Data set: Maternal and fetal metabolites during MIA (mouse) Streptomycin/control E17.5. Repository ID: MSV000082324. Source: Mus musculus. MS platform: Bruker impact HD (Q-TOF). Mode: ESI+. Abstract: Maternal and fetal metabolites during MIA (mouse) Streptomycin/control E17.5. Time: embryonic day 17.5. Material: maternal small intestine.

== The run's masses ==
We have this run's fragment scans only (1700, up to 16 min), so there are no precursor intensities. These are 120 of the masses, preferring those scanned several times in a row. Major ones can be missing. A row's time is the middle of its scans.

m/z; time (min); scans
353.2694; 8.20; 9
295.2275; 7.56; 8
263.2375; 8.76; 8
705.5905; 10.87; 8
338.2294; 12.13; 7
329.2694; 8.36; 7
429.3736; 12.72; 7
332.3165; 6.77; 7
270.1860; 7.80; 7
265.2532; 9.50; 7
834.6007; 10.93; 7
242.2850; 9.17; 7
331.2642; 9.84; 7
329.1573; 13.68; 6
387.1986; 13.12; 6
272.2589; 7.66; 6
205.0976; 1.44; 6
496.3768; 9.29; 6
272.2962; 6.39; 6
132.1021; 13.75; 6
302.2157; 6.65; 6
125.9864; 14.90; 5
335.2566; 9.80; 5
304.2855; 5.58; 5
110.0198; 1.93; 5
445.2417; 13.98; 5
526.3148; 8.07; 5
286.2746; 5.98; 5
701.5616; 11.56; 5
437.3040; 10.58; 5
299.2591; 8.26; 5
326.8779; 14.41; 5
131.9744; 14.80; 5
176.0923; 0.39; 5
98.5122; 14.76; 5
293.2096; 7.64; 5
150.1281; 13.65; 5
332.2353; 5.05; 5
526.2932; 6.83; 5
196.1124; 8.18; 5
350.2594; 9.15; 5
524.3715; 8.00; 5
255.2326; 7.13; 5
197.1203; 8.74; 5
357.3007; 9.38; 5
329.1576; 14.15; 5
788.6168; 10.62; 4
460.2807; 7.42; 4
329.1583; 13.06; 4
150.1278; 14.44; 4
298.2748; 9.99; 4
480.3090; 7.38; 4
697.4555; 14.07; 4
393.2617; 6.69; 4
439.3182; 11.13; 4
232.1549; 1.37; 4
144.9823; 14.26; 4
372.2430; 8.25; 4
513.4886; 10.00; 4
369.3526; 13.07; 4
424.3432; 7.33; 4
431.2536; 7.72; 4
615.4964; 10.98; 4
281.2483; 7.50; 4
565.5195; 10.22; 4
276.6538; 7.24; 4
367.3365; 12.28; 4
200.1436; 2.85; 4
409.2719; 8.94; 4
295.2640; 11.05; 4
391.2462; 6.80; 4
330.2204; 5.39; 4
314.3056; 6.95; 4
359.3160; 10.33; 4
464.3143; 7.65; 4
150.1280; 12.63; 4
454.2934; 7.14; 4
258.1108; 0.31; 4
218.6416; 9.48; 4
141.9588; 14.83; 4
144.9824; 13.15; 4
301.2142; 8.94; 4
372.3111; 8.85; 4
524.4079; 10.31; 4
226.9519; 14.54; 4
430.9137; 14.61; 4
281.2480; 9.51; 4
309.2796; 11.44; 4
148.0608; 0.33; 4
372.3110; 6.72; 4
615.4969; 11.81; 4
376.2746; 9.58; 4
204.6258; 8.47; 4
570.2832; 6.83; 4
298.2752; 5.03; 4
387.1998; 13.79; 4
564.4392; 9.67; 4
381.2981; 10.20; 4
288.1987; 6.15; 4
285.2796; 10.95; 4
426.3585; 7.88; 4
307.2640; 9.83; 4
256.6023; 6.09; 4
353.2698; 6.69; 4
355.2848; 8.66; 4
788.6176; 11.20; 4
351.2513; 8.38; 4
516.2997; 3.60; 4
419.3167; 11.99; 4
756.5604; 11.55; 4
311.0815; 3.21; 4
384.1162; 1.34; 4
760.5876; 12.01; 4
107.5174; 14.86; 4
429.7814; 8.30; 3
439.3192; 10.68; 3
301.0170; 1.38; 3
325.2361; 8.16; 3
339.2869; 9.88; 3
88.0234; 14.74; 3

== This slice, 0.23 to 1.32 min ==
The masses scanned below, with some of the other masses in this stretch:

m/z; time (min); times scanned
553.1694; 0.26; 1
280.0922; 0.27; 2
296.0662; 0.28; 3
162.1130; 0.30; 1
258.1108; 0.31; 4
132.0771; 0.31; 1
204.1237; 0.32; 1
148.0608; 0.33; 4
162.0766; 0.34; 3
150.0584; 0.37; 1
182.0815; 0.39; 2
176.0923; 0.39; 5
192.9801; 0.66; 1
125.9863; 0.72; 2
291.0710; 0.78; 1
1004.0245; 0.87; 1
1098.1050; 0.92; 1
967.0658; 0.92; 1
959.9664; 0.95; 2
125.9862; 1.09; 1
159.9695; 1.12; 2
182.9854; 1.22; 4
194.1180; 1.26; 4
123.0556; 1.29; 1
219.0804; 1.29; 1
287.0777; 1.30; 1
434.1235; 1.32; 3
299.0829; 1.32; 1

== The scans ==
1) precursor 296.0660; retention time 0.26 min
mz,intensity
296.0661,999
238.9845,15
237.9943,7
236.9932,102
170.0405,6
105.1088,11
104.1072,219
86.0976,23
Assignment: Glycero-3-phosphocholine, C[N+](C)(C)CCOP(=O)([O-])OCC(O)CO; C8H20NO6P, [M+K]+. No standard was run. Class: Glycerophospholipids.
Chance of each structure for C8H20NO6P [M+K]+:
- 95% Glycero-3-phosphocholine, C[N+](C)(C)CCOP(=O)([O-])OCC(O)CO
- 5% not listed

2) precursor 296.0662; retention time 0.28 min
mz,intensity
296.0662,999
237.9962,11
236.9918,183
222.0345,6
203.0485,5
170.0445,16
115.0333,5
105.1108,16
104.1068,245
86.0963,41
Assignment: Glycero-3-phosphocholine, C[N+](C)(C)CCOP(=O)([O-])OCC(O)CO; C8H20NO6P, [M+K]+. No standard was run. Class: Glycerophospholipids.
Chance of each structure for C8H20NO6P [M+K]+:
- 95% Glycero-3-phosphocholine, C[N+](C)(C)CCOP(=O)([O-])OCC(O)CO
- 5% not listed

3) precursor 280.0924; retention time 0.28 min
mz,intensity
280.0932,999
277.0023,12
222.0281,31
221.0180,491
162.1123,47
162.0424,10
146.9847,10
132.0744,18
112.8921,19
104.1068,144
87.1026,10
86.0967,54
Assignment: Comes out with scan 1, and the two masses fit one molecule, C8H20NO6P, as [M+K]+ there and [M+Na]+ here. Glycero-3-phosphocholine, C[N+](C)(C)CCOP(=O)([O-])OCC(O)CO; C8H20NO6P, [M+Na]+. No standard was run. Class: Glycerophospholipids.
Chance of each structure for C8H20NO6P [M+Na]+:
- 94% Glycero-3-phosphocholine, C[N+](C)(C)CCOP(=O)([O-])OCC(O)CO
- 6% not listed

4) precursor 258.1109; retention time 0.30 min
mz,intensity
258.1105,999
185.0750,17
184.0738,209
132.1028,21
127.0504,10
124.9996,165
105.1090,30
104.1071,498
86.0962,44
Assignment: Elutes with scan 1, and together they fit one molecule, C8H20NO6P, as [M+K]+ there and [M+H]+ here. [M+H]+, C8H20NO6P, C[N+](C)(C)CCOP(=O)([O-])OCC(O)CO, Glycero-3-phosphocholine [level 2]. Belongs to Lipids and lipid-like molecules / Glycerophospholipids.

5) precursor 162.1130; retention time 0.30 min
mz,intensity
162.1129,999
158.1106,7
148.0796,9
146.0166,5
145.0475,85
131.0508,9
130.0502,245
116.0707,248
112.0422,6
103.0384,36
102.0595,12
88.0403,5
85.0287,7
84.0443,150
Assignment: Assigned product ions: 116.0707 C5H10NO2+, 103.0384 C4H7O3+, 84.0443 C4H6NO+. Composition C7H16NO3+; not identified further.

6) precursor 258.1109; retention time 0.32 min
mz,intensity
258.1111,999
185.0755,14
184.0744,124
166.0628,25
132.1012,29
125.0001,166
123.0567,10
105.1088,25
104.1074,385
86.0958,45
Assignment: Elutes with scan 1, and the two masses fit one molecule, C8H20NO6P, as [M+K]+ there and [M+H]+ here. Losses: C3H6O2 (methyl acetate or propionic acid) to 184.0744. Characteristic ions: 184.0744 phosphocholine head group, 104.1074 choline. [M+H]+ of Glycero-3-phosphocholine (C8H20NO6P); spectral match. C[N+](C)(C)CCOP(=O)([O-])OCC(O)CO. (Lipids and lipid-like molecules > Glycerophospholipids)

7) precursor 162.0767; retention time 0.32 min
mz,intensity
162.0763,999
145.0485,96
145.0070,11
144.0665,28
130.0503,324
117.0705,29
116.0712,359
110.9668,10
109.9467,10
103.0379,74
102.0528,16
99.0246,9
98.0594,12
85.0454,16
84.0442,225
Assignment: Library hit: Glutamic acid gamma methyl ester; C6H11NO4; [M+H]+; COC(=O)CCC(N)C(=O)O.

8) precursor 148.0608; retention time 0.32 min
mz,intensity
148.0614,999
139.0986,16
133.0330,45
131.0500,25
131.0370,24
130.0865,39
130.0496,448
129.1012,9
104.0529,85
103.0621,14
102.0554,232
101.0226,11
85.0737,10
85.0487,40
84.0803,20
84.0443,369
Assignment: glutamic acid, NC(CCC(=O)O)C(=O)O; C5H9NO4, [M+H]+. No standard was run. Class: Carboxylic acids and derivatives.
Chance of each structure for C5H9NO4 [M+H]+:
- 91% glutamic acid, NC(CCC(=O)O)C(=O)O
- 9% not listed

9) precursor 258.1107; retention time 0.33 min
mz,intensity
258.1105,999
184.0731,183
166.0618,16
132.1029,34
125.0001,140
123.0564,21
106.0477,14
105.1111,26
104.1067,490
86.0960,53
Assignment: Appears at about the same time as scan 1, and the two masses fit one molecule, C8H20NO6P, as [M+K]+ there and [M+H]+ here. Assigned ions: 184.0731 C5H15NO4P+, 125.0001 C2H6O4P+, 104.1067 C5H14NO+, 86.0960 C5H12N+. [M+H]+ of Glycero-3-phosphocholine (C8H20NO6P); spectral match. C[N+](C)(C)CCOP(=O)([O-])OCC(O)CO Isomers are not excluded. (Lipids and lipid-like molecules > Glycerophospholipids)

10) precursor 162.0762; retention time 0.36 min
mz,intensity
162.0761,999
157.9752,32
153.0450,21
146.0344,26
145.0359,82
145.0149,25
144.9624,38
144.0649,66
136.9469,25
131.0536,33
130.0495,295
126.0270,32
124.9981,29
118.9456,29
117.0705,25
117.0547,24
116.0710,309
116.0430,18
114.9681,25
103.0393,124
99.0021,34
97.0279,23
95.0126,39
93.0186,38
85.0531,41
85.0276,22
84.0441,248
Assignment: C6H12NO4+; most likely C6H11NO4 as [M+H]+. No structure assigned. Class: Carboxylic acids and derivatives.

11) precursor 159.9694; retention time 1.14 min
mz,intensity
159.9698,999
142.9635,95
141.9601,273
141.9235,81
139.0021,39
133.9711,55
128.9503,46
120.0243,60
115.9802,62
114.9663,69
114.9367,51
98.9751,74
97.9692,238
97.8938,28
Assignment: Likely inorganic or metal-containing ion.

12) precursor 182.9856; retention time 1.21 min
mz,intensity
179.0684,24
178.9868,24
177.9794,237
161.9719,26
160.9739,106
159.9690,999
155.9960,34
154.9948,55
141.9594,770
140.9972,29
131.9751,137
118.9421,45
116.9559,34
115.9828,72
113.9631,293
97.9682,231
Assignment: Likely inorganic or metal-containing ion.

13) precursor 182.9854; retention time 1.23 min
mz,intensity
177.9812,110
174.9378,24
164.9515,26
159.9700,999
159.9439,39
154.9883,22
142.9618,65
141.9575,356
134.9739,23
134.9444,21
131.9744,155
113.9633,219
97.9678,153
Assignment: Likely inorganic or metal-containing ion.

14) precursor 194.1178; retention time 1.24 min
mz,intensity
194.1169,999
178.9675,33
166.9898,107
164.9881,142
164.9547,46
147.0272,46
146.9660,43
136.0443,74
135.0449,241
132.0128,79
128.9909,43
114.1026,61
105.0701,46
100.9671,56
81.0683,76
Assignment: Neutral losses: C3H9N to 135.0449. Composition C11H16NO2+; not identified further.

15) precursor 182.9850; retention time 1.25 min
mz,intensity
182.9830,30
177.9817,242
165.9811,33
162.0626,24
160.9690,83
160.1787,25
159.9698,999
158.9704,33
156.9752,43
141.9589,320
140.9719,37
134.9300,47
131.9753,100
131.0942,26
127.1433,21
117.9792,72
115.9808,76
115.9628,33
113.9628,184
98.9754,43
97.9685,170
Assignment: Likely inorganic or metal-containing ion.

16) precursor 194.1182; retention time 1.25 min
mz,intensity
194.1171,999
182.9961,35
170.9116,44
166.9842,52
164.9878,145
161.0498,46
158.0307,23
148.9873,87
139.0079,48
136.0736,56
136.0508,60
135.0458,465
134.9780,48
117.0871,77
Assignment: Neutral losses: C3H9N to 135.0458. Composition C11H16NO2+; not identified further. A better scan would help confirm this.

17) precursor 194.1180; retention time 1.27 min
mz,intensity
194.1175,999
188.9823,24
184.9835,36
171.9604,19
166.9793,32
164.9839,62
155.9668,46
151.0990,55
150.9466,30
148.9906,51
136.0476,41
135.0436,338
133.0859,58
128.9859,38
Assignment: C11H16NO2+; most likely C11H15NO2 as [M+H]+. No structure assigned.

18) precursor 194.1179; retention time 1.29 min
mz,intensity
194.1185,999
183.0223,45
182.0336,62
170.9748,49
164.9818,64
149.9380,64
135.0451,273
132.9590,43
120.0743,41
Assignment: Neutral losses: C3H9N to 135.0451. Tentative composition C11H16NO2+.

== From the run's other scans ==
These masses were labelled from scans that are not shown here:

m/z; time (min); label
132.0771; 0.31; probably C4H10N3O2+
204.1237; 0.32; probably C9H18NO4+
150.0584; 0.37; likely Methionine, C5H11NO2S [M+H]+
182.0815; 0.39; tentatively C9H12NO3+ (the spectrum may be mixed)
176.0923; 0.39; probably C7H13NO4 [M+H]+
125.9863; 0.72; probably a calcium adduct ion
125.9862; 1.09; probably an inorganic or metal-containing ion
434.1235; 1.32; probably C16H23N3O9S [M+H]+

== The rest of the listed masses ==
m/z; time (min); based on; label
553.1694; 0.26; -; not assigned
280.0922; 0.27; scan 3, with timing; probably [M+Na]+ of the molecule that gives 258.1108 (putatively Glycero-3-phosphocholine)
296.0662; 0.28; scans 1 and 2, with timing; probably [M+K]+ of the molecule that gives 258.1108 (putatively Glycero-3-phosphocholine)
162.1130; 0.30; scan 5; C7H16NO3+
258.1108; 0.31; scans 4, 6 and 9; putatively Glycero-3-phosphocholine, C8H20NO6P [M+H]+
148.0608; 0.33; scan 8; glutamic acid, C5H9NO4 [M+H]+
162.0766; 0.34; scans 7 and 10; putatively Glutamic acid gamma methyl ester, C6H11NO4 [M+H]+
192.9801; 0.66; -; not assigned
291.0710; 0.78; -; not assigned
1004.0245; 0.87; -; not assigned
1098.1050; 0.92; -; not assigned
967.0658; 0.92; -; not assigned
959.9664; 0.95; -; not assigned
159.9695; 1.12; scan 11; probably an inorganic or metal-containing ion
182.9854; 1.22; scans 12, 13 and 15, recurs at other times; probably an inorganic or metal-containing ion (perhaps background, or a peak's tail)
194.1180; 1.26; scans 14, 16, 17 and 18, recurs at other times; probably C11H15NO2 [M+H]+ (perhaps background, or a peak's tail)
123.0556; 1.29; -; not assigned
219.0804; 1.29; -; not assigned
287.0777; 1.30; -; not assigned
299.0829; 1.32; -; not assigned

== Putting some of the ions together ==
- At 0.31 min, 3 masses probably come from one molecule, putatively Glycero-3-phosphocholine (C8H20NO6P): 258.1108 [M+H]+, 280.0922 [M+Na]+ and 296.0662 [M+K]+.